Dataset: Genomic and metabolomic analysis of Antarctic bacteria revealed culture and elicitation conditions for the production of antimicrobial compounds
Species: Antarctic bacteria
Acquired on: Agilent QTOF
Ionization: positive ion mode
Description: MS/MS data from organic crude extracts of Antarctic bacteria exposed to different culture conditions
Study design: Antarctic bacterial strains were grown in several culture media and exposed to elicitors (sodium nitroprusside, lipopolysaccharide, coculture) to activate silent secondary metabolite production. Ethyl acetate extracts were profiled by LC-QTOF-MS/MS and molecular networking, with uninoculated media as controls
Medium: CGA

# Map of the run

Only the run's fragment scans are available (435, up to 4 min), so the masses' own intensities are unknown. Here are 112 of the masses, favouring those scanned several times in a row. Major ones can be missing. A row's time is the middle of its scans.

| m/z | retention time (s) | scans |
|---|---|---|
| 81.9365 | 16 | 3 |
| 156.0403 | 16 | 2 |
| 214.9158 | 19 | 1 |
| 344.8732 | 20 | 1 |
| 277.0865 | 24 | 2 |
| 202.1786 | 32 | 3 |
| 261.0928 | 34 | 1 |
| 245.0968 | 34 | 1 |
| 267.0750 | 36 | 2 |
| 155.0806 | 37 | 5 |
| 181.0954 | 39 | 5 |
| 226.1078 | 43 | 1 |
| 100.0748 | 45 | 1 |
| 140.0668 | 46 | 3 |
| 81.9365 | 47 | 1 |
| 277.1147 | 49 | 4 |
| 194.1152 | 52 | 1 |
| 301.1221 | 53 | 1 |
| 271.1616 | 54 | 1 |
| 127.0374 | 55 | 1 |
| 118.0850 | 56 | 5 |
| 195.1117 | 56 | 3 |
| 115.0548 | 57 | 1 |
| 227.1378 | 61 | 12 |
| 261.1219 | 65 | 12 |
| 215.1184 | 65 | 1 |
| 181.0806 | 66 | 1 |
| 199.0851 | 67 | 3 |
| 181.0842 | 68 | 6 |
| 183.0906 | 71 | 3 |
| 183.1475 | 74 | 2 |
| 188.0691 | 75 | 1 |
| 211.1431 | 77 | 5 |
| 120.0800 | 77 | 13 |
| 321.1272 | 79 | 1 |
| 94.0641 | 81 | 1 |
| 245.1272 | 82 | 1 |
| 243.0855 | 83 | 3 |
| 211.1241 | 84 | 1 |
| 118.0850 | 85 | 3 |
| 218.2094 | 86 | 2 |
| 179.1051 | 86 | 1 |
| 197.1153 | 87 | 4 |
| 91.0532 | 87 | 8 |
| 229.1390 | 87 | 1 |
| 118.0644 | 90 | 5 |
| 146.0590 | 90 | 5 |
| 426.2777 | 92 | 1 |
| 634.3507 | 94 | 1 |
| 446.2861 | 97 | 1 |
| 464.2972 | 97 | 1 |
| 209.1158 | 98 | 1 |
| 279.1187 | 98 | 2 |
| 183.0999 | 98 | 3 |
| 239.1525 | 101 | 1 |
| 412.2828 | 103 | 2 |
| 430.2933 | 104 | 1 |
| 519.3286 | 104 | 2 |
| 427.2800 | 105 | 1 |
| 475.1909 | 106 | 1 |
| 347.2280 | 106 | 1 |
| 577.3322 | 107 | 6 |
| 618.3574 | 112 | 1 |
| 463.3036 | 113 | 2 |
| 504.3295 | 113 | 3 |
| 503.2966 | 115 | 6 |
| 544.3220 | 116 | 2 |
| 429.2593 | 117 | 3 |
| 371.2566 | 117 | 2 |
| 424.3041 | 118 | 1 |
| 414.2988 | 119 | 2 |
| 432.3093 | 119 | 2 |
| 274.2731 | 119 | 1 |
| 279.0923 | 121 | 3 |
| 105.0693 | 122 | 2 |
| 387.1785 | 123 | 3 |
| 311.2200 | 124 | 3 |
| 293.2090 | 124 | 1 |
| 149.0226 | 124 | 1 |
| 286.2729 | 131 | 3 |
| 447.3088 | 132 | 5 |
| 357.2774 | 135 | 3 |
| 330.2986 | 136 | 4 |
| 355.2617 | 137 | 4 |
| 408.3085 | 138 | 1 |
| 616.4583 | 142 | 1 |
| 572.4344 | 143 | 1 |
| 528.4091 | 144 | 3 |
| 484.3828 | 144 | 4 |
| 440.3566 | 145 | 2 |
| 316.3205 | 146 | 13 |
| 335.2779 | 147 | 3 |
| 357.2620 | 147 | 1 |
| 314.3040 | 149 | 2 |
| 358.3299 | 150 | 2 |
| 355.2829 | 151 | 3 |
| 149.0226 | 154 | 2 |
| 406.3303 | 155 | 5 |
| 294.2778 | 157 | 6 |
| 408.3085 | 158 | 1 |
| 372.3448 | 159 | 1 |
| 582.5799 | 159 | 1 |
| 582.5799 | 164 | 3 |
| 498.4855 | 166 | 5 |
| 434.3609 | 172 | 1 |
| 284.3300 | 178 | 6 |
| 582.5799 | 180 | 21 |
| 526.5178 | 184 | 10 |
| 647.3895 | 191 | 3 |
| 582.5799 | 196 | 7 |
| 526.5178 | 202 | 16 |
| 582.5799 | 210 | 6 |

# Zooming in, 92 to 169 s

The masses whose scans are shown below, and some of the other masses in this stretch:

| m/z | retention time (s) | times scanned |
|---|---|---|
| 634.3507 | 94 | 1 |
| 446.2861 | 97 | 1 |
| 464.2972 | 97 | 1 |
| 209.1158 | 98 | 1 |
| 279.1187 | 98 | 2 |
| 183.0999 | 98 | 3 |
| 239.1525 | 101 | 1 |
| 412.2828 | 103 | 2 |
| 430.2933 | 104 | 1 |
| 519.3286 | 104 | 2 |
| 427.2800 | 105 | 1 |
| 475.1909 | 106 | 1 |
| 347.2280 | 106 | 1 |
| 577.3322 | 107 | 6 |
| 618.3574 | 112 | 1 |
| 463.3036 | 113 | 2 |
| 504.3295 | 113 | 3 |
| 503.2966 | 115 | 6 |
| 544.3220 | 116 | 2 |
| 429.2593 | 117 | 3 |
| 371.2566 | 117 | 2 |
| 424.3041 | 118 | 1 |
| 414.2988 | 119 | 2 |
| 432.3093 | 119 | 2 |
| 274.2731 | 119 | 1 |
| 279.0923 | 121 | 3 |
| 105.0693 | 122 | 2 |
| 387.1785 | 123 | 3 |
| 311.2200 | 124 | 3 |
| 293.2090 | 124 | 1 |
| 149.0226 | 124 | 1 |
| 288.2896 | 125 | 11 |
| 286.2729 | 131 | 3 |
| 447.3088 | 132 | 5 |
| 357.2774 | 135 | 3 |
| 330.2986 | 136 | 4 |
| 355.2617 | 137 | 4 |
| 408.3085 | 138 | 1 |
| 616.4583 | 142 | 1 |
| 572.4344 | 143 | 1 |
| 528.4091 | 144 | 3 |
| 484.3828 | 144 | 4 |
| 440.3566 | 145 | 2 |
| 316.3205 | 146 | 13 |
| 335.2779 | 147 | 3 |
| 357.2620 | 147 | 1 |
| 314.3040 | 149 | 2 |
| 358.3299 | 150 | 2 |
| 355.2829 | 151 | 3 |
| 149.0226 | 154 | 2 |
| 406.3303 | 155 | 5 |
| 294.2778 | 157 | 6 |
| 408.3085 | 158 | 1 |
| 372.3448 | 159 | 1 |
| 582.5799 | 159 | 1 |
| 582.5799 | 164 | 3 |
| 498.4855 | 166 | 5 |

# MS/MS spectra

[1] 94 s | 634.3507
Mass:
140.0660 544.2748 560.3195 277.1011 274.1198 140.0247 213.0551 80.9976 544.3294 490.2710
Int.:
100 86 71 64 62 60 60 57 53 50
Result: Candidate ion formulas, none certain: C33H52N3O7S+, score 0.10.

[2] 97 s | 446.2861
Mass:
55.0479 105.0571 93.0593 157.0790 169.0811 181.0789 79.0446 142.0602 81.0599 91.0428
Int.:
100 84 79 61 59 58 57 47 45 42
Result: Ion formula probably C26H40NO5+. A better scan would help confirm this. Some main peaks are unassigned, so the spectrum may be mixed.

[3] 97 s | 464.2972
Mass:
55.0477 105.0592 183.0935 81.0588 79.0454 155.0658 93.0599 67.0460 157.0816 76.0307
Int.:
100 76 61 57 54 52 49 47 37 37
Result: Unknown.

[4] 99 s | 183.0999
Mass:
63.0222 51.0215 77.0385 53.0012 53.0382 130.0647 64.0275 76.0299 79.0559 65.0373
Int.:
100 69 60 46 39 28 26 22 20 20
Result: C10H15O3+; most likely C10H14O3 as [M+H]+. No structure assigned.
Peak formulas, by exact mass:
- 77.0385 C6H5+ loss of C4H10O3
- 65.0373 C5H5+ loss of C5H10O3
- 63.0222 C5H3+ loss of C5H12O3
- 53.0382 C4H5+ loss of C6H10O3
- 53.0012 C3HO+ loss of C7H14O2
- 51.0215 C4H3+ loss of C6H12O3

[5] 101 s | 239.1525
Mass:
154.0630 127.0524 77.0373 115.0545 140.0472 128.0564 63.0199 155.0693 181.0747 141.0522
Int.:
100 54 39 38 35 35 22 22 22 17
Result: Ion formula probably C16H19N2+. A better scan would help confirm this.
Peak formulas, by exact mass:
- 181.0747 C12H9N2+ loss of C4H10
- 154.0630 C11H8N+ loss of C5H11N
- 127.0524 C10H7+ loss of C6H12N2
- 115.0545 C9H7+ loss of C7H12N2
- 77.0373 C6H5+ loss of C10H14N2

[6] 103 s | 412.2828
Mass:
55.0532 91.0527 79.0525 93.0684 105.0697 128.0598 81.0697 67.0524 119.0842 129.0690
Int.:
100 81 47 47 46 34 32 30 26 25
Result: Ion formula probably C26H38NO3+. This ion alone may not settle the call.
Peak formulas, by exact mass:
- 129.0690 C10H9+
- 119.0842 C9H11+
- 105.0697 C8H9+
- 93.0684 C7H9+
- 91.0527 C7H7+
- 81.0697 C6H9+
- 79.0525 C6H7+
- 67.0524 C5H7+
- 55.0532 C4H7+

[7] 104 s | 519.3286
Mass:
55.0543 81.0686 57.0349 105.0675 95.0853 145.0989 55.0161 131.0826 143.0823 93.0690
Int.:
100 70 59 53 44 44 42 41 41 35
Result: Ion formula probably C30H47O7+. Some main peaks are unassigned, so the spectrum may be mixed.

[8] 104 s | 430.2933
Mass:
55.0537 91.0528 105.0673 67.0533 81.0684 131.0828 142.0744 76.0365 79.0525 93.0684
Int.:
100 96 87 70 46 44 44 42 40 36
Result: The ion is C26H40NO4+. This ion alone may not settle the call.
Peak formulas, by exact mass:
- 93.0684 C7H9+
- 91.0528 C7H7+
- 81.0684 C6H9+
- 79.0525 C6H7+
- 67.0533 C5H7+
- 55.0537 C4H7+

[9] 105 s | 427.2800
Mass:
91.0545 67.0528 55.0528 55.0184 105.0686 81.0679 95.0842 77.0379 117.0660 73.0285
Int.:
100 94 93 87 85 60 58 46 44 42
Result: Candidate ion formulas, none certain: C22H39N2O6+, score 0.11. Fragments with one fitting formula: 91.0545 C7H7+, 73.0285 C3H5O2+, 55.0528 C4H7+, 55.0184 C3H3O+. Commonly read as 91.0545 (benzyl or tropylium), though other structures fit.

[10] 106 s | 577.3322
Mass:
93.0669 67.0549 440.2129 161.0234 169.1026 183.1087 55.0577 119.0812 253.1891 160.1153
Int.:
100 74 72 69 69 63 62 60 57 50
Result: Fragments with one fitting formula: 67.0549 C5H7+.

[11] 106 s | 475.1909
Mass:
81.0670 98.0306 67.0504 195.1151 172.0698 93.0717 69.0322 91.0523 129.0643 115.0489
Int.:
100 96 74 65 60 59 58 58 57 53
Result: Fragments with one fitting formula: 115.0489 C4H7N2O2+.

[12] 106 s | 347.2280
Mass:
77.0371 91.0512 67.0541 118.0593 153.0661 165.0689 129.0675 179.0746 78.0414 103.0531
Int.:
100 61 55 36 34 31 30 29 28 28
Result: Candidate ion formulas, none certain: C15H31N4O5+, score 0.11. Fragments with one fitting formula: 67.0541 C5H7+.

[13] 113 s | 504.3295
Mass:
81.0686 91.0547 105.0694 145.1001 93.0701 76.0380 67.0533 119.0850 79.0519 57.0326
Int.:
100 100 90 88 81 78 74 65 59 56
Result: Ion formula probably C29H46NO6+.
Peak formulas, by exact mass:
- 145.1001 C11H13+
- 119.0850 C9H11+
- 105.0694 C8H9+
- 93.0701 C7H9+
- 91.0547 C7H7+
- 81.0686 C6H9+
- 76.0380 C2H6NO2+
- 67.0533 C5H7+
- 57.0326 C3H5O+

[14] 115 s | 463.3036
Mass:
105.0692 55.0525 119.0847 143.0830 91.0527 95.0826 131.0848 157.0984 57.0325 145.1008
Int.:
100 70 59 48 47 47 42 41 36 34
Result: Ion formula probably C27H43O6+. A better scan would help confirm this.
Peak formulas, by exact mass:
- 145.1008 C11H13+
- 131.0848 C10H11+
- 119.0847 C9H11+
- 105.0692 C8H9+
- 91.0527 C7H7+
- 57.0325 C3H5O+
- 55.0525 C4H7+

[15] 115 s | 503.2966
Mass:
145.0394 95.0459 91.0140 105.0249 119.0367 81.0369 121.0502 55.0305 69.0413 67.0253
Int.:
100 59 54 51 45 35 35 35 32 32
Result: Ion formula probably C29H43O7+. This ion alone may not settle the call. Some main peaks are unassigned, so the spectrum may be mixed.

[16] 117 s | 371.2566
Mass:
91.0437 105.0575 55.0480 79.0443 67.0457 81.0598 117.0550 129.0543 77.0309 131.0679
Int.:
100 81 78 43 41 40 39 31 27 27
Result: Ion formula probably C24H35O3+. A better scan would help confirm this. Some main peaks are unassigned, so the spectrum may be mixed.

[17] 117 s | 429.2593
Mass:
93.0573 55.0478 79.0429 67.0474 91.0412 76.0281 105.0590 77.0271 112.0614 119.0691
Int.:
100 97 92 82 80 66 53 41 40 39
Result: Ion formula probably C24H38NaO5+. A better scan would help confirm this. Some main peaks are unassigned, so the spectrum may be mixed.

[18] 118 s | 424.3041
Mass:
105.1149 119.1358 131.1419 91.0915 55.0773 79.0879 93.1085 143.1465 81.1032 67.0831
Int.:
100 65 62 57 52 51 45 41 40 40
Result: The ion is C24H42NO5+. A better scan would help confirm this. Some main peaks are unassigned, so the spectrum may be mixed.

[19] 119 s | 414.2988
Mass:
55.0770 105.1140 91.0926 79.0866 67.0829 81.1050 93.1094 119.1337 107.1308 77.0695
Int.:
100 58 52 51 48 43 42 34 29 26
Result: The ion is C26H40NO3+. A better scan would help confirm this. Some main peaks are unassigned, so the spectrum may be mixed.

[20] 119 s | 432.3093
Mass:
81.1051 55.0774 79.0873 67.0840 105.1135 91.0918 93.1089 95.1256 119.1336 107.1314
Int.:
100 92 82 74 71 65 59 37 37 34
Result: The ion is C26H42NO4+. A better scan would help confirm this. Some main peaks are unassigned, so the spectrum may be mixed.

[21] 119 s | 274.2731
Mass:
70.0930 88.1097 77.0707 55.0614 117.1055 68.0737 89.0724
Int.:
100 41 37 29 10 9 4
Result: Ion formula probably C16H36NO2+. Some main peaks are unassigned, so the spectrum may be mixed.

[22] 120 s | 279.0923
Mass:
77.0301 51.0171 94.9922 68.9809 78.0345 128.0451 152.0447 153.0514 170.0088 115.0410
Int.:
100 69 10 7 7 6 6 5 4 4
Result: Ion formula probably C18H16OP+. A better scan would help confirm this. Some main peaks are unassigned, so the spectrum may be mixed.

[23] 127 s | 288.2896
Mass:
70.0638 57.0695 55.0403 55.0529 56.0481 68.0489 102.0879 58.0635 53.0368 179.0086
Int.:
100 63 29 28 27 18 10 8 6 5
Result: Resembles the [M+H]+ spectrum of Lauryldiethanolamine (CCCCCCCCCCCCN(CCO)CCO, m/z 274.2741); the precursor differs by +CH2. Likely C17H37NO2, observed as [M+H]+. The scaffold is a hypothesis.
Peak formulas, by exact mass:
- 70.0638 C4H8N+
- 68.0489 C4H6N+
- 58.0635 C3H8N+
- 57.0695 C4H9+
- 56.0481 C3H6N+
- 55.0529 C4H7+

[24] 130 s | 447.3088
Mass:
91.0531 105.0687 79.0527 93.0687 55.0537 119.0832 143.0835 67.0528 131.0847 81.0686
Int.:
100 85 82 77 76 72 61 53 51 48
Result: C27H43O5+; most likely C27H42O5 as [M+H]+. No structure assigned. Class: Steroids and steroid derivatives.
Peak formulas, by exact mass:
- 143.0835 C11H11+
- 131.0847 C10H11+
- 105.0687 C8H9+
- 93.0687 C7H9+
- 91.0531 C7H7+
- 81.0686 C6H9+
- 79.0527 C6H7+
- 67.0528 C5H7+
- 55.0537 C4H7+

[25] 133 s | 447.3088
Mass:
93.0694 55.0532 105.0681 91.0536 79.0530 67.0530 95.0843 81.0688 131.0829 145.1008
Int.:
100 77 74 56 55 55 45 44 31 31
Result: C27H43O5+; most likely C27H42O5 as [M+H]+. No structure assigned. Class: Steroids and steroid derivatives.
Peak formulas, by exact mass:
- 145.1008 C11H13+
- 105.0681 C8H9+
- 95.0843 C7H11+
- 93.0694 C7H9+
- 91.0536 C7H7+
- 81.0688 C6H9+
- 79.0530 C6H7+
- 67.0530 C5H7+
- 55.0532 C4H7+

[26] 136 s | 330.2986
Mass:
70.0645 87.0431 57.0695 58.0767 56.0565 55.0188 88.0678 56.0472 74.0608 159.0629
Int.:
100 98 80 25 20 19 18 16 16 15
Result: The ion is C19H40NO3+.
Peak formulas, by exact mass:
- 87.0431 C4H7O2+
- 74.0608 C3H8NO+
- 70.0645 C4H8N+
- 57.0695 C4H9+
- 55.0188 C3H3O+

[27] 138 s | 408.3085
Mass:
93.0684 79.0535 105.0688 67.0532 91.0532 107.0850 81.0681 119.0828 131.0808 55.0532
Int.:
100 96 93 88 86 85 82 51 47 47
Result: The ion is C24H42NO4+.
Peak formulas, by exact mass:
- 107.0850 C8H11+
- 105.0688 C8H9+
- 93.0684 C7H9+
- 91.0532 C7H7+
- 81.0681 C6H9+
- 79.0535 C6H7+
- 67.0532 C5H7+
- 55.0532 C4H7+

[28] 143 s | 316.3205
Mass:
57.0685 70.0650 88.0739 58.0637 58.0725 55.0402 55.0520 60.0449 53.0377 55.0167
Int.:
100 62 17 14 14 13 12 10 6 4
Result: The ion is C19H42NO2+.
Ranked candidates for C19H41NO2 [M+H]+:
- 2-[2-hydroxyethyl(pentadecyl)amino]ethanol, CCCCCCCCCCCCCCCN(CCO)CCO, p=26%
- something else, p=74%
Peak formulas, by exact mass:
- 88.0739 C4H10NO+
- 70.0650 C4H8N+
- 60.0449 C2H6NO+
- 58.0637 C3H8N+
- 57.0685 C4H9+
- 55.0167 C3H3O+
- 53.0377 C4H5+

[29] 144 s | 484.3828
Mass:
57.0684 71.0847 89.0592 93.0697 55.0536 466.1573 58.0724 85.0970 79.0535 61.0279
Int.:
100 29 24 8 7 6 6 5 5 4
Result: C24H54NO8+; most likely C24H50O8 as [M+NH4]+. No structure assigned. Class: Organooxygen compounds.
Ranked candidates for C24H50O8 [M+NH4]+:
- CCCCCCCCCCOCCOCCOCCOCCOCCOCCOCCO, p=50%
- CC(C)CCCCCCCOCCOCCOCCOCCOCCOCCOCCO, p=5%
- CCCCCCCCOCCOCCOCCOCCOCCOCCOCCOCC, p=4%
- something else, p=41%
Peak formulas, by exact mass:
- 93.0697 C7H9+
- 89.0592 C4H9O2+
- 79.0535 C6H7+
- 71.0847 C5H11+
- 57.0684 C4H9+
- 55.0536 C4H7+

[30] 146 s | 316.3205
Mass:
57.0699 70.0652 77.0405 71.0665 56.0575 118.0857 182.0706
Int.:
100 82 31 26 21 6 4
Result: The ion is C19H42NO2+.
Peak formulas, by exact mass:
- 118.0857 C5H12NO2+ loss of C14H30
- 70.0652 C4H8N+
- 57.0699 C4H9+

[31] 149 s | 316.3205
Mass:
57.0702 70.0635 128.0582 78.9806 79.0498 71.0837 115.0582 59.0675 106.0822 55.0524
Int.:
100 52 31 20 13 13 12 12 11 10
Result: The ion is C19H42NO2+. Class: Fatty Acyls.
Peak formulas, by exact mass:
- 71.0837 C5H11+
- 57.0702 C4H9+
- 55.0524 C4H7+

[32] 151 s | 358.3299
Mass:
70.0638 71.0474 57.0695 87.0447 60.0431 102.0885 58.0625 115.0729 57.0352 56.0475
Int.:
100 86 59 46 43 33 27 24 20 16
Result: The ion is C21H44NO3+.
Peak formulas, by exact mass:
- 87.0447 C4H7O2+
- 71.0474 C4H7O+
- 70.0638 C4H8N+
- 60.0431 C2H6NO+
- 57.0695 C4H9+

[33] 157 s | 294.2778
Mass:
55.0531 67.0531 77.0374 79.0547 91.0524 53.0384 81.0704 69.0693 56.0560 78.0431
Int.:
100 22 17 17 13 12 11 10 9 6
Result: The ion is C19H36NO+.
Peak formulas, by exact mass:
- 91.0524 C7H7+
- 81.0704 C6H9+
- 79.0547 C6H7+
- 77.0374 C6H5+
- 69.0693 C5H9+
- 67.0531 C5H7+
- 55.0531 C4H7+
- 53.0384 C4H5+

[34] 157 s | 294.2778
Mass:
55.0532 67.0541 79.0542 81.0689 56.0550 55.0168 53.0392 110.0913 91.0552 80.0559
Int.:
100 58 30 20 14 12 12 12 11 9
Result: The ion is C19H36NO+.
Peak formulas, by exact mass:
- 91.0552 C7H7+
- 81.0689 C6H9+
- 79.0542 C6H7+
- 67.0541 C5H7+
- 55.0532 C4H7+
- 55.0168 C3H3O+
- 53.0392 C4H5+

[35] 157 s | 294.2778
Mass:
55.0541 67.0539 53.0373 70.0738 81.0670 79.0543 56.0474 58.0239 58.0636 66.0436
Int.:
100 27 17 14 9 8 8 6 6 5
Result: The ion is C19H36NO+.
Peak formulas, by exact mass:
- 79.0543 C6H7+
- 67.0539 C5H7+
- 58.0636 C3H8N+
- 55.0541 C4H7+
- 53.0373 C4H5+

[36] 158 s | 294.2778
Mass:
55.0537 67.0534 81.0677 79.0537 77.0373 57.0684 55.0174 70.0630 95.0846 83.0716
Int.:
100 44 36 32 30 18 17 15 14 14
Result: The ion is C19H36NO+.
Peak formulas, by exact mass:
- 95.0846 C7H11+ loss of C12H25NO
- 79.0537 C6H7+
- 77.0373 C6H5+
- 67.0534 C5H7+
- 57.0684 C4H9+
- 55.0537 C4H7+
- 55.0174 C3H3O+

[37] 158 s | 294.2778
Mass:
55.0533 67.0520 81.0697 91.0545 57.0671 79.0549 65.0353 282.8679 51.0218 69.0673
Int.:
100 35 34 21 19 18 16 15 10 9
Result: The ion is C19H36NO+.
Peak formulas, by exact mass:
- 91.0545 C7H7+
- 81.0697 C6H9+
- 79.0549 C6H7+
- 55.0533 C4H7+
- 51.0218 C4H3+

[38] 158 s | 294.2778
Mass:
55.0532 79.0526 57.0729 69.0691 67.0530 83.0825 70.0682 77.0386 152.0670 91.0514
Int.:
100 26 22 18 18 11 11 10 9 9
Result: The ion is C19H36NO+.
Peak formulas, by exact mass:
- 79.0526 C6H7+
- 77.0386 C6H5+
- 69.0691 C5H9+
- 67.0530 C5H7+
- 55.0532 C4H7+

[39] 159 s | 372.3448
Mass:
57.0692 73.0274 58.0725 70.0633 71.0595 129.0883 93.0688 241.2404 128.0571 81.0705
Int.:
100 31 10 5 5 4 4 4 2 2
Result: The ion is C22H46NO3+. Class: Fatty Acyls.
Peak formulas, by exact mass:
- 93.0688 C7H9+
- 73.0274 C3H5O2+
- 70.0633 C4H8N+
- 57.0692 C4H9+

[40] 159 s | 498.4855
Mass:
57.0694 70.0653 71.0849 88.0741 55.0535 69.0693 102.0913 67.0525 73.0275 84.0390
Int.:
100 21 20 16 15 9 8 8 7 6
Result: The ion is C31H64NO3+.
Peak formulas, by exact mass:
- 73.0275 C3H5O2+
- 71.0849 C5H11+
- 69.0693 C5H9+
- 67.0525 C5H7+
- 57.0694 C4H9+
- 55.0535 C4H7+

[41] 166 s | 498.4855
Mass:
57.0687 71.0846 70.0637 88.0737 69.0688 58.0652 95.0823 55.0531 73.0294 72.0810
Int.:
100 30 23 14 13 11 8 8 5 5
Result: The ion is C31H64NO3+.
Peak formulas, by exact mass:
- 73.0294 C3H5O2+
- 71.0846 C5H11+
- 69.0688 C5H9+
- 57.0687 C4H9+
- 55.0531 C4H7+

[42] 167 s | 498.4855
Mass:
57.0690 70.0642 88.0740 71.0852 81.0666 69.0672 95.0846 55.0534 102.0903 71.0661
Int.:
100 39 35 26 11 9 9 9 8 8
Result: The ion is C31H64NO3+.
Peak formulas, by exact mass:
- 95.0846 C7H11+
- 71.0852 C5H11+
- 57.0690 C4H9+
- 55.0534 C4H7+

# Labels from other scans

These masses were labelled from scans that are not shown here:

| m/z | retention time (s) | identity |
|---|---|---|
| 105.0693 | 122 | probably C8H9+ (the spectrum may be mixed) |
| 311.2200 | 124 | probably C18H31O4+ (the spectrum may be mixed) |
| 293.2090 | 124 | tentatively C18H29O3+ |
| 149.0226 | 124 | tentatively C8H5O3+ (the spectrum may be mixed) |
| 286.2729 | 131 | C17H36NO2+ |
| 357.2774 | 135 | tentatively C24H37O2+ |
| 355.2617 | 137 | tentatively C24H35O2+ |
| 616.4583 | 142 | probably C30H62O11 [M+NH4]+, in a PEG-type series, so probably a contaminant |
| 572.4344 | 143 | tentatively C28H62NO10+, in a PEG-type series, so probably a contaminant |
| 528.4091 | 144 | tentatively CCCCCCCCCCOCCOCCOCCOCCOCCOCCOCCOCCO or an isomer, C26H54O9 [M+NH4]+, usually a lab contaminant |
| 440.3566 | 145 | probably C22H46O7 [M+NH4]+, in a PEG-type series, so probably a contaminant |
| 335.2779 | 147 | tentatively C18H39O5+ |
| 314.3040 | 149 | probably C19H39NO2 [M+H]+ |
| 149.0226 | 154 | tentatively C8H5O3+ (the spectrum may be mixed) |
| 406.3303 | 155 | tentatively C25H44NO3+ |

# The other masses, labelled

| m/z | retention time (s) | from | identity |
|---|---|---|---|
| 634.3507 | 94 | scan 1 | unassigned |
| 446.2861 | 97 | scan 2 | tentatively C26H40NO5+ (the spectrum may be mixed) |
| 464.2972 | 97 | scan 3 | unassigned |
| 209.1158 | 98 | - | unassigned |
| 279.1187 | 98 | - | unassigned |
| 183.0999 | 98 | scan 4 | probably C10H14O3 [M+H]+ |
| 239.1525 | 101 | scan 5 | tentatively C16H19N2+ |
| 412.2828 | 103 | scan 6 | tentatively C26H38NO3+ |
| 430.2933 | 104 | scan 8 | probably C26H40NO4+ |
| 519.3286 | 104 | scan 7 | tentatively C30H47O7+ (the spectrum may be mixed) |
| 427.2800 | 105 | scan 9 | unassigned |
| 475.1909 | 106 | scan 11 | unassigned |
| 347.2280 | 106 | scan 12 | unassigned |
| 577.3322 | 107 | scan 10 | unassigned |
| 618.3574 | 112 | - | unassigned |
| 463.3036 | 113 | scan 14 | tentatively C27H43O6+ |
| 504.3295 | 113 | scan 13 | tentatively C29H46NO6+ |
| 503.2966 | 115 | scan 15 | tentatively C29H43O7+ (the spectrum may be mixed) |
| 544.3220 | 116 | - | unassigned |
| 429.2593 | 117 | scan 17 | tentatively C24H38NaO5+ (the spectrum may be mixed) |
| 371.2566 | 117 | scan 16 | tentatively C24H35O3+ (the spectrum may be mixed) |
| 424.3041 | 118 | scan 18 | probably C24H42NO5+ (the spectrum may be mixed) |
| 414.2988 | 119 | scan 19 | probably C26H40NO3+ (the spectrum may be mixed) |
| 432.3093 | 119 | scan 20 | probably C26H42NO4+ (the spectrum may be mixed) |
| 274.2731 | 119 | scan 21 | tentatively C16H36NO2+ (the spectrum may be mixed) |
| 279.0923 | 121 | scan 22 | tentatively C18H16OP+ (the spectrum may be mixed) |
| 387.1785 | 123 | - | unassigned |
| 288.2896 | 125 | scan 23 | probably C17H37NO2 [M+H]+ |
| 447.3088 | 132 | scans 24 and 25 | probably C27H42O5 [M+H]+ |
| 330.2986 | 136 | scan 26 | C19H40NO3+ |
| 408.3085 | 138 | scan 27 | C24H42NO4+ |
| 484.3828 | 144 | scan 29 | probably C24H50O8 [M+NH4]+, in a PEG-type series, so probably a contaminant |
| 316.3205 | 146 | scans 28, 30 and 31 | C19H42NO2+ |
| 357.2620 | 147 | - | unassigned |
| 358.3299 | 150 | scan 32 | C21H44NO3+ |
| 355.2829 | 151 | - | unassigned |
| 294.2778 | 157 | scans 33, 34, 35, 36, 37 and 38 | C19H36NO+ |
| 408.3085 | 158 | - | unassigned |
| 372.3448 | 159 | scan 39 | C22H46NO3+ |
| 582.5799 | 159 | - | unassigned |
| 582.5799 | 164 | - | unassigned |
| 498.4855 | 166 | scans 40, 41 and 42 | C31H64NO3+ |